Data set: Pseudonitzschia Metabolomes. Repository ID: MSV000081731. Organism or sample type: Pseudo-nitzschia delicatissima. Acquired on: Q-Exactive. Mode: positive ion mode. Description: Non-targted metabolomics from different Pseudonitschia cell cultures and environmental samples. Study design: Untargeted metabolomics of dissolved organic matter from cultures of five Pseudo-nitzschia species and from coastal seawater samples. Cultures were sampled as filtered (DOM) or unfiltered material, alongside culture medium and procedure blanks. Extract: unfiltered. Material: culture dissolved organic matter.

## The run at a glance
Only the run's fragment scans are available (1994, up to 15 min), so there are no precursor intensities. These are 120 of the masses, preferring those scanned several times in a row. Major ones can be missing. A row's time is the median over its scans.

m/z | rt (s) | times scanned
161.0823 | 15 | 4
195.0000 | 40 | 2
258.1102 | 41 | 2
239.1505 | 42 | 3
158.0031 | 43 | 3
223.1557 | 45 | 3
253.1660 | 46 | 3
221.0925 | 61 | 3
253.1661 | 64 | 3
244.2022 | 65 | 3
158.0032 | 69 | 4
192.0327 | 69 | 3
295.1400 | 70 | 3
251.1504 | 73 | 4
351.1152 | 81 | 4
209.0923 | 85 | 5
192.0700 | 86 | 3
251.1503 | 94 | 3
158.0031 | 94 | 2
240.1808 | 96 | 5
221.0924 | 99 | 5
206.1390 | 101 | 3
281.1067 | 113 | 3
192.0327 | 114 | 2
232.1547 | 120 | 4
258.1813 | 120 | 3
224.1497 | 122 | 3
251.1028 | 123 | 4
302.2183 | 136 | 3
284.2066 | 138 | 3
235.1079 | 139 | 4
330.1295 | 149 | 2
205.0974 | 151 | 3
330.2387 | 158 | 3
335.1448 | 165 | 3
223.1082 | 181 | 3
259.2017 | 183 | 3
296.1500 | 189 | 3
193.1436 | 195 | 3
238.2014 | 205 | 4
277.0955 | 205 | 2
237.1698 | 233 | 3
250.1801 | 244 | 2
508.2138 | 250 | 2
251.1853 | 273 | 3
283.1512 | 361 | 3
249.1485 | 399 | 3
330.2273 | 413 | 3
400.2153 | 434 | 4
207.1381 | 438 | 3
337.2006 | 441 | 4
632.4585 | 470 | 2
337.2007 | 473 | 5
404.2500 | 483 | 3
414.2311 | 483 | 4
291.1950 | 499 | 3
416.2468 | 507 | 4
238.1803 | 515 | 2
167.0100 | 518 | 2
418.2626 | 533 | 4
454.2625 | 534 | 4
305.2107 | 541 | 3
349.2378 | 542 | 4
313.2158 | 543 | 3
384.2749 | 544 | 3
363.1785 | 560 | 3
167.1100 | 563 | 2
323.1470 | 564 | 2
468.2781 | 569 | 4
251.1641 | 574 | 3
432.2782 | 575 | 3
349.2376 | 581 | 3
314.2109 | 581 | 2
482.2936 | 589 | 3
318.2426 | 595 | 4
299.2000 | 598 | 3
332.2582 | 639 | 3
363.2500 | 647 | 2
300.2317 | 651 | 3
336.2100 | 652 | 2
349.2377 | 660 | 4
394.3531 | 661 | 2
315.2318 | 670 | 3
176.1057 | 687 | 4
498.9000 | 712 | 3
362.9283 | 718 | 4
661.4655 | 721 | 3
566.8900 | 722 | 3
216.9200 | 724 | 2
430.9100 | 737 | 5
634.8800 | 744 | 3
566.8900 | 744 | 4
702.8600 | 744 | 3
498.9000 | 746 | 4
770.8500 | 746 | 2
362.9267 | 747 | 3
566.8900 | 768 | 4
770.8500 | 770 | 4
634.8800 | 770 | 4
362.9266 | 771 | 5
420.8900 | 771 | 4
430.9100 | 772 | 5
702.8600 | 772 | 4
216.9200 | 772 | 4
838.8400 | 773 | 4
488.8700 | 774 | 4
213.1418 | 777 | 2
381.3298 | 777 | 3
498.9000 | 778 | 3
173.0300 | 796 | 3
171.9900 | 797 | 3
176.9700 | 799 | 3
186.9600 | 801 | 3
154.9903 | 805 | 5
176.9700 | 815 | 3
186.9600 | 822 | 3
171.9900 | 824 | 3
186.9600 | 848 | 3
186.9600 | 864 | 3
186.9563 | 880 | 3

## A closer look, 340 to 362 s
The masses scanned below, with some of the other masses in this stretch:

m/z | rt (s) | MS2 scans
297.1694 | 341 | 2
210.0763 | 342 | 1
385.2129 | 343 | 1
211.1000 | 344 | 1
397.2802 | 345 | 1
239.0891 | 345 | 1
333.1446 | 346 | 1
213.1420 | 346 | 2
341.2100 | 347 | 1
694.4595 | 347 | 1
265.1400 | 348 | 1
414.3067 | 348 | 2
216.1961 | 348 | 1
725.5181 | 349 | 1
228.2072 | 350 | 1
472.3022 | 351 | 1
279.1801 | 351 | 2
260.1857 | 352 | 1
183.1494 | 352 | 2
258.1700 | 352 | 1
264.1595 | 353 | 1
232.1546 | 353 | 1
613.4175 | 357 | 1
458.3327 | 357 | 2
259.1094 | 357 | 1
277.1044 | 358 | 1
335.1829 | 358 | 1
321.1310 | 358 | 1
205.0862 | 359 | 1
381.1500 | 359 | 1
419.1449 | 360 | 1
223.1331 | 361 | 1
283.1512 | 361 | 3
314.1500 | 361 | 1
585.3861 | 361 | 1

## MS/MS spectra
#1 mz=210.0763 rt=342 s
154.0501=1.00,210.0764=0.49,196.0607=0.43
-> Ion C10H12NO4+, likely [M+H]+ of C10H11NO4; structure open. Estimated probability 0.78.
Peak assignments: 154.0501 C7H8NO3+ | 196.0607 C9H10NO4+ | 210.0764 precursor

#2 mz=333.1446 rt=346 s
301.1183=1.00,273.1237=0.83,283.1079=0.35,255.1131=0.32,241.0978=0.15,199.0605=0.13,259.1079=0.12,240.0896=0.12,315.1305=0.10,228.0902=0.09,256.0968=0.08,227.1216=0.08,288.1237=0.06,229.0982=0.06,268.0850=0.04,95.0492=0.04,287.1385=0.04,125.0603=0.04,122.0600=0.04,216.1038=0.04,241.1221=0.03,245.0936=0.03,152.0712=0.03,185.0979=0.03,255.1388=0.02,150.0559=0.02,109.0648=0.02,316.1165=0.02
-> Ion C17H21N2O5+, likely [M+H]+ of C17H20N2O5; structure open. Estimated probability 0.86.
Peak assignments: 95.0492 C6H7O+ | 199.0605 C9H11O5+ | 229.0982 C13H13N2O2+ | 240.0896 C14H12N2O2+• | 241.0978 C14H13N2O2+ | 255.1131 C15H15N2O2+ | 256.0968 C15H14NO3+ | 259.1079 C14H15N2O3+ | 273.1237 C15H17N2O3+ | 283.1079 C16H15N2O3+ | 287.1385 C16H19N2O3+ | 288.1237 C16H18NO4+ | 301.1183 C16H17N2O4+

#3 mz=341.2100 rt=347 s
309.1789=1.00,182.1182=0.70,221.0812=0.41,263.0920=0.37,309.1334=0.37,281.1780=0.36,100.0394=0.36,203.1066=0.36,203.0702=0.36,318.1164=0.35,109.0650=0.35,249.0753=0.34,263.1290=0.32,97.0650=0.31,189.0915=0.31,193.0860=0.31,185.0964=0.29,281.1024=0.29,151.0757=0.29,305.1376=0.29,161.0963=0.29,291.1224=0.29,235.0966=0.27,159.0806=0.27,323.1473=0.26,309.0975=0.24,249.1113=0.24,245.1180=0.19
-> By mass alone: 109.0650 C7H9O+, 100.0394 C4H6NO2+, 97.0650 C6H9O+.

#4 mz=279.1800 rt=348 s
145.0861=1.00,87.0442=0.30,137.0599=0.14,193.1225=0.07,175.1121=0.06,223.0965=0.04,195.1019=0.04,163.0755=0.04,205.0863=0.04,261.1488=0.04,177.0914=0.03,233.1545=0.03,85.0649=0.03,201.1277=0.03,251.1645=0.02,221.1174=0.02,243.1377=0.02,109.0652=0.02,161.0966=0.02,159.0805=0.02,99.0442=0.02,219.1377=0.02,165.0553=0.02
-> Ion C13H27O6+, likely [M+H]+ of C13H26O6; structure open. Estimated probability 0.85.
Peak assignments: 87.0442 C4H7O2+ | 137.0599 C8H9O2+ | 145.0861 C7H13O3+ | 175.1121 C12H15O+ | 193.1225 C12H17O2+

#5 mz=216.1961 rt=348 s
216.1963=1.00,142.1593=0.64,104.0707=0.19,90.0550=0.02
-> Ion C12H26NO2+, likely [M+H]+ of C12H25NO2; structure open. Estimated probability 0.99. Class: Carboxylic acids and derivatives.
Peak assignments: 104.0707 C4H10NO2+ | 142.1593 C9H20N+ | 216.1963 precursor

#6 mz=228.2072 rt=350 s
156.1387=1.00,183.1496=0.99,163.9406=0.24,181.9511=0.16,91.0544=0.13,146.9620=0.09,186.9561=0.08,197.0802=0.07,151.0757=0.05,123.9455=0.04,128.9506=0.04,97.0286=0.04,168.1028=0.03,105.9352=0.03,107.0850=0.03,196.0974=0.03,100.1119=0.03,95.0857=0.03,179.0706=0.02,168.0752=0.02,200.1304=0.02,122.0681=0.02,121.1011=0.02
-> Tentative composition C12H26N3O+. This spectrum alone may not be enough to confirm it. Estimated probability 0.71.
Peak assignments: 91.0544 C7H7+ | 156.1387 C9H18NO+ | 183.1496 C10H19N2O+

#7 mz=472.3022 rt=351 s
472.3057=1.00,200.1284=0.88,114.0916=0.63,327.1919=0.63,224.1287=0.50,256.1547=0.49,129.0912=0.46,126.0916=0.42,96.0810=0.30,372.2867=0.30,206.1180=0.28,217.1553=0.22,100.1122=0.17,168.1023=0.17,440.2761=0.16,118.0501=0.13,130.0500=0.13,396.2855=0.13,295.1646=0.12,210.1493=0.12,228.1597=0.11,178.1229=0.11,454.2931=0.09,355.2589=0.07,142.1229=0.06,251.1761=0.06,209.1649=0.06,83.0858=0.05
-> Tentative formulas, best first: C23H42N3O7+, score 0.69. If right, neutral C23H41N3O7, [M+H]+. Under C23H42N3O7+: fragment formulas: 454.2931 C23H40N3O6+, 440.2761 C22H38N3O6+, 396.2855 C21H38N3O4+, 372.2867 C19H38N3O4+, 355.2589 C19H35N2O4+, 327.1919 C16H27N2O5+, 295.1646 C15H23N2O4+, 256.1547 C13H22NO4+, 251.1761 C14H23N2O2+, 228.1597 C12H22NO3+, 224.1287 C12H18NO3+, 217.1553 C10H21N2O3+, 210.1493 C12H20NO2+, 209.1649 C12H21N2O+, 206.1180 C12H16NO2+, 200.1284 C10H18NO3+, 178.1229 C11H16NO+, 168.1023 C9H14NO2+, 142.1229 C8H16NO+, 130.0500 C5H8NO3+, 129.0912 C7H13O2+, 126.0916 C7H12NO+, 118.0501 C4H8NO3+, 114.0916 C6H12NO+, 100.1122 C6H14N+, 96.0810 C6H10N+, 83.0858 C6H11+. Losses from the precursor: H2O to 454.2931, CH4O to 440.2761.

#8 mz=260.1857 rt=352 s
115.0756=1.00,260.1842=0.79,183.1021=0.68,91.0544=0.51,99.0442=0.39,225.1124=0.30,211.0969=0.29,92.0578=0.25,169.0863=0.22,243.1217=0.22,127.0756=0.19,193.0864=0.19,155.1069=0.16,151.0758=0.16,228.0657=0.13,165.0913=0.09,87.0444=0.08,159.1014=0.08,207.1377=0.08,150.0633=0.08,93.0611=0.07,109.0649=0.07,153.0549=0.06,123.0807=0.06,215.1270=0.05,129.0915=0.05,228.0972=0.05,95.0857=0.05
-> Tentative formulas, best first: C13H26NO4+, score 0.20. By mass alone: 155.1069 C9H15O2+, 129.0915 C7H13O2+, 127.0756 C7H11O2+, 115.0756 C6H11O2+, 99.0442 C5H7O2+, 95.0857 C7H11+, 87.0444 C4H7O2+.

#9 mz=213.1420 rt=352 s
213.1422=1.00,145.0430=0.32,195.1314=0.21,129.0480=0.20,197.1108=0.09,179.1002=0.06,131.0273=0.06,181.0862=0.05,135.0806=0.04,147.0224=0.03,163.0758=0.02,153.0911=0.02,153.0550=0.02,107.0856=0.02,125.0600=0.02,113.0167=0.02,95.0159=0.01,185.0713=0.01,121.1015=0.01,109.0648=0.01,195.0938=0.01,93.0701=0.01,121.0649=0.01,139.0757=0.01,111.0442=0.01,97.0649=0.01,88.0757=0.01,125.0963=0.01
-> Losses from the precursor: H2O to 195.1314. By mass alone: 107.0856 C8H11+.

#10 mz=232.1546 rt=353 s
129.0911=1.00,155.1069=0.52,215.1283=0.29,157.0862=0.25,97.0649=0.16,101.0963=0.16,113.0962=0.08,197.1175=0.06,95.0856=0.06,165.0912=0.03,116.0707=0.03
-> The ion is C11H22NO4+. Estimated probability 1.00.
Peak assignments: 95.0856 C7H11+ | 97.0649 C6H9O+ | 101.0963 C6H13O+ | 113.0962 C7H13O+ | 129.0911 C7H13O2+ | 155.1069 C9H15O2+ | 157.0862 C8H13O3+ | 197.1175 C11H17O3+ | 215.1283 C11H19O4+

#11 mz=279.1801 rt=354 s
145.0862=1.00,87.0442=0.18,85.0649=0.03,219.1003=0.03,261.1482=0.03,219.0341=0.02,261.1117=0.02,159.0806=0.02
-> Ion C13H27O6+, likely [M+H]+ of C13H26O6; structure open. Estimated probability 0.85.
Peak assignments: 87.0442 C4H7O2+ | 145.0862 C7H13O3+

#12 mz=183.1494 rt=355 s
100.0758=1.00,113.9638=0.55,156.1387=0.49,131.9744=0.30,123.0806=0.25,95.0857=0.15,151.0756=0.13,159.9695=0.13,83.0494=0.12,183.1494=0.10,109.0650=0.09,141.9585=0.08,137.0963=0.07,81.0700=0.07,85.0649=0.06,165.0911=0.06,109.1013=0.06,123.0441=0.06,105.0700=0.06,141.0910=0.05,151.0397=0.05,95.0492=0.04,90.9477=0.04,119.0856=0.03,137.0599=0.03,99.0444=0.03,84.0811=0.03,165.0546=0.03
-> Ion C10H19N2O+, likely [M+H]+ of C10H18N2O; structure open. Estimated probability 0.79.
Peak assignments: 81.0700 C6H9+ | 83.0494 C5H7O+ | 85.0649 C5H9O+ | 95.0492 C6H7O+ | 95.0857 C7H11+ | 100.0758 C5H10NO+ | 105.0700 C8H9+ | 109.0650 C7H9O+ | 109.1013 C8H13+ | 123.0806 C8H11O+ | 137.0963 C9H13O+ | 156.1387 C9H18NO+ | 183.1494 precursor

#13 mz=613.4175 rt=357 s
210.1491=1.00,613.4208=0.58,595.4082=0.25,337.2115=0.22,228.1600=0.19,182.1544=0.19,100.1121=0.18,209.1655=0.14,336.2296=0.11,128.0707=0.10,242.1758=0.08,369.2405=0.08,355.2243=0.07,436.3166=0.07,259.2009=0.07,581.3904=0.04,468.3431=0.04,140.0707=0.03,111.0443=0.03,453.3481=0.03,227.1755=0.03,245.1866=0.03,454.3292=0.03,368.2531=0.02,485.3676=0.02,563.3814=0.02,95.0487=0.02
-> Ion C31H57N4O8+, likely [M+H]+ of C31H56N4O8; structure open. Estimated probability 0.91. Class: Fatty Acyls.
Peak assignments: 100.1121 C6H14N+ | 128.0707 C6H10NO2+ | 182.1544 C11H20NO+ | 209.1655 C12H21N2O+ | 210.1491 C12H20NO2+ | 228.1600 C12H22NO3+ | 242.1758 C13H24NO3+ | 259.2009 C13H27N2O3+ | 337.2115 C18H29N2O4+ | 355.2243 C18H31N2O5+ | 436.3166 C24H42N3O4+ | 595.4082 C31H55N4O7+ | 613.4208 precursor

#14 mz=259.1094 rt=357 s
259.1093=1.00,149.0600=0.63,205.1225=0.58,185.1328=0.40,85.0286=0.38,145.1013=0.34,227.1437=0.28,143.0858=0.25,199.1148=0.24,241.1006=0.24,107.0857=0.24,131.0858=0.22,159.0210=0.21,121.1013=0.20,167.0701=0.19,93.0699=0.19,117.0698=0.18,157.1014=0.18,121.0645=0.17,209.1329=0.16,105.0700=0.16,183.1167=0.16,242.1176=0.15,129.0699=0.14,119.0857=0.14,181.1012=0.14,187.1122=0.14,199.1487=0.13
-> By mass alone: 157.1014 C12H13+, 145.1013 C11H13+, 143.0858 C11H11+, 131.0858 C10H11+, 129.0699 C10H9+, 121.1013 C9H13+, 119.0857 C9H11+, 117.0698 C9H9+, 107.0857 C8H11+, 105.0700 C8H9+, 93.0699 C7H9+, 85.0286 C4H5O2+.

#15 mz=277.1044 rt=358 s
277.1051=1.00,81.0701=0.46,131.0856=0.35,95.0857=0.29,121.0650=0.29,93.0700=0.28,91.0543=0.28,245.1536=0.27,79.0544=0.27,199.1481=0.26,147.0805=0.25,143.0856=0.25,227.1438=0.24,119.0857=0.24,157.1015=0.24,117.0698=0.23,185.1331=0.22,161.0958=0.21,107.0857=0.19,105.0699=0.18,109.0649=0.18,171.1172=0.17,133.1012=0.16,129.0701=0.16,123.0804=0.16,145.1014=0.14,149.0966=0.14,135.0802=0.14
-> Tentative composition C13H18NaO5+. Estimated probability 0.63.
Peak assignments: 79.0544 C6H7+ | 81.0701 C6H9+ | 91.0543 C7H7+ | 93.0700 C7H9+ | 95.0857 C7H11+ | 105.0699 C8H9+ | 107.0857 C8H11+ | 109.0649 C7H9O+ | 117.0698 C9H9+ | 119.0857 C9H11+ | 121.0650 C8H9O+ | 123.0804 C8H11O+ | 129.0701 C10H9+ | 131.0856 C10H11+ | 133.1012 C10H13+ | 135.0802 C9H11O+ | 143.0856 C11H11+ | 145.1014 C11H13+ | 147.0805 C10H11O+ | 149.0966 C10H13O+ | 157.1015 C12H13+ | 161.0958 C11H13O+ | 277.1051 precursor

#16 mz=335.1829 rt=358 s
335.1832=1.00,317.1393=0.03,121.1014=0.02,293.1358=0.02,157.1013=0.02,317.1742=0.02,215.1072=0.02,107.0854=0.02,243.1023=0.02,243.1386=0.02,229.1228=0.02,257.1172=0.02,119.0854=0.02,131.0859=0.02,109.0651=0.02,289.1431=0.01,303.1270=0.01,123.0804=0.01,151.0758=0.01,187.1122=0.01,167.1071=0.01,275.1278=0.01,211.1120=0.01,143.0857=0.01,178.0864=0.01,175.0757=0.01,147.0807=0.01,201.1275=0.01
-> Tentative composition C17H28NaO5+. Estimated probability 0.62.
Peak assignments: 107.0854 C8H11+ | 109.0651 C7H9O+ | 119.0854 C9H11+ | 121.1014 C9H13+ | 123.0804 C8H11O+ | 131.0859 C10H11+ | 143.0857 C11H11+ | 147.0807 C10H11O+ | 151.0758 C9H11O2+ | 157.1013 C12H13+ | 167.1071 C10H15O2+ | 175.0757 C11H11O2+ | 201.1275 C14H17O+ | 211.1120 C15H15O+ | 215.1072 C14H15O2+ | 229.1228 C15H17O2+ | 243.1386 C16H19O2+ | 293.1358 C14H22NaO5+ | 335.1832 precursor

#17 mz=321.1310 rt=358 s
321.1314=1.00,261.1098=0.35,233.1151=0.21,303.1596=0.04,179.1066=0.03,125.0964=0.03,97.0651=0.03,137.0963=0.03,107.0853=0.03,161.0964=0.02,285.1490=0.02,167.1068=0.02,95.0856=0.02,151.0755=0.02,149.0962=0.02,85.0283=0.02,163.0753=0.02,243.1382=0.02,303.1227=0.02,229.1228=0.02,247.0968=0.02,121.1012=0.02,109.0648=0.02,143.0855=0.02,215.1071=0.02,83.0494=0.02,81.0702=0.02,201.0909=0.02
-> Ion C15H22NaO6+, likely [M+Na]+ of C15H22O6; structure open. Estimated probability 0.90.
Peak assignments: 81.0702 C6H9+ | 83.0494 C5H7O+ | 85.0283 C4H5O2+ | 95.0856 C7H11+ | 97.0651 C6H9O+ | 107.0853 C8H11+ | 109.0648 C7H9O+ | 121.1012 C9H13+ | 125.0964 C8H13O+ | 137.0963 C9H13O+ | 143.0855 C11H11+ | 149.0962 C10H13O+ | 151.0755 C9H11O2+ | 161.0964 C11H13O+ | 163.0753 C10H11O2+ | 167.1068 C10H15O2+ | 179.1066 C11H15O2+ | 201.0909 C13H13O2+ | 215.1071 C14H15O2+ | 229.1228 C15H17O2+ | 233.1151 C12H18NaO3+ | 247.0968 C14H15O4+ | 261.1098 C13H18NaO4+ | 321.1314 precursor

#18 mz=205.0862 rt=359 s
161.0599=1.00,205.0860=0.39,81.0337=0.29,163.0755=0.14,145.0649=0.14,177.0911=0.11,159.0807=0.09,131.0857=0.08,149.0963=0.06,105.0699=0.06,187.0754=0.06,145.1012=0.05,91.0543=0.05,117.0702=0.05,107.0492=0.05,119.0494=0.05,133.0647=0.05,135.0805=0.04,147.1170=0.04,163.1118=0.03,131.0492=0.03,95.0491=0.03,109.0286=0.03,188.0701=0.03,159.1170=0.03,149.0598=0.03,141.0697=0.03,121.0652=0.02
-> The ion is C12H13O3+. Estimated probability 1.00.
Peak assignments: 81.0337 C5H5O+ | 91.0543 C7H7+ | 105.0699 C8H9+ | 107.0492 C7H7O+ | 117.0702 C9H9+ | 119.0494 C8H7O+ | 131.0857 C10H11+ | 133.0647 C9H9O+ | 145.0649 C10H9O+ | 149.0963 C10H13O+ | 159.0807 C11H11O+ | 161.0599 C10H9O2+ | 163.0755 C10H11O2+ | 177.0911 C11H13O2+ | 187.0754 C12H11O2+ | 205.0860 precursor

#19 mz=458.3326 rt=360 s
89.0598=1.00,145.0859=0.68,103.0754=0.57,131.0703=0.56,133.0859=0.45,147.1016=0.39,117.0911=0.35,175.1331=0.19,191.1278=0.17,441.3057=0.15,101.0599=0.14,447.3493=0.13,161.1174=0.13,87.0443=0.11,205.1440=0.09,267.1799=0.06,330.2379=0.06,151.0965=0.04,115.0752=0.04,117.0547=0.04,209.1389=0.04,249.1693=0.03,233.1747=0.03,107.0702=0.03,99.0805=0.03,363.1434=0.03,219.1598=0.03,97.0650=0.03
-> Ion C21H48NO9+, likely [M+NH4]+ of C21H44O9; structure open. Estimated probability 0.98. Class: Organooxygen compounds.
Peak assignments: 87.0443 C4H7O2+ | 89.0598 C4H9O2+ | 101.0599 C5H9O2+ | 103.0754 C5H11O2+ | 117.0911 C6H13O2+ | 131.0703 C6H11O3+ | 133.0859 C6H13O3+ | 145.0859 C7H13O3+ | 147.1016 C7H15O3+ | 161.1174 C8H17O3+ | 175.1331 C9H19O3+ | 191.1278 C9H19O4+ | 205.1440 C10H21O4+ | 267.1799 C12H27O6+ | 441.3057 C21H45O9+

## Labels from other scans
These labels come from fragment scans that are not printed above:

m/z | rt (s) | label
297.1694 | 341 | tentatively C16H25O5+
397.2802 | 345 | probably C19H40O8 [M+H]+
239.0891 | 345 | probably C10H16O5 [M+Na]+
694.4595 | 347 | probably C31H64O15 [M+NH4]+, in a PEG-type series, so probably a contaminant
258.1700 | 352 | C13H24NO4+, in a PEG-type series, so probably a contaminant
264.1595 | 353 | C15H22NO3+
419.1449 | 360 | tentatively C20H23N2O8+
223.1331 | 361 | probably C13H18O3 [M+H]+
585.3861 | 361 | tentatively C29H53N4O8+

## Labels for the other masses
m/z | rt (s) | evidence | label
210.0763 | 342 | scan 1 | probably C10H11NO4 [M+H]+
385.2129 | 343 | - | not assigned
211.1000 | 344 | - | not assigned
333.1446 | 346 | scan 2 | probably C17H20N2O5 [M+H]+
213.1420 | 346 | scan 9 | not assigned
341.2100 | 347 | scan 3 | not assigned
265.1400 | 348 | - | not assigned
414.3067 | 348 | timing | probably [M+NH4]+ of the molecule that gives 397.2802 (C19H40O8)
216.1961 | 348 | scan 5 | probably C12H25NO2 [M+H]+
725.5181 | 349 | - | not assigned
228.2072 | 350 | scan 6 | tentatively C12H26N3O+
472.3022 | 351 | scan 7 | not assigned
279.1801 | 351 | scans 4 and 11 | probably C13H26O6 [M+H]+
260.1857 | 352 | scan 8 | not assigned
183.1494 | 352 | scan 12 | probably C10H18N2O [M+H]+
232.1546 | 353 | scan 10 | C11H22NO4+
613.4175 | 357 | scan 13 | probably C31H56N4O8 [M+H]+
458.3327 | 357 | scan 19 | probably C21H44O9 [M+NH4]+, in a PEG-type series, so probably a contaminant
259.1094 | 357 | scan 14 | not assigned
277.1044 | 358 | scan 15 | tentatively C13H18NaO5+
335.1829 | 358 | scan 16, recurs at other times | tentatively C17H28NaO5+ (perhaps background, or a peak's tail)
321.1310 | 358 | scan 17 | probably C15H22O6 [M+Na]+
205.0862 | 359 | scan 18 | C12H13O3+
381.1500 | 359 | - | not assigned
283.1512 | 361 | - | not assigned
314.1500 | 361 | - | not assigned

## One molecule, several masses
- At 345 s, 2 masses probably come from one molecule, C19H40O8: 397.2802 [M+H]+ and 414.3067 [M+NH4]+.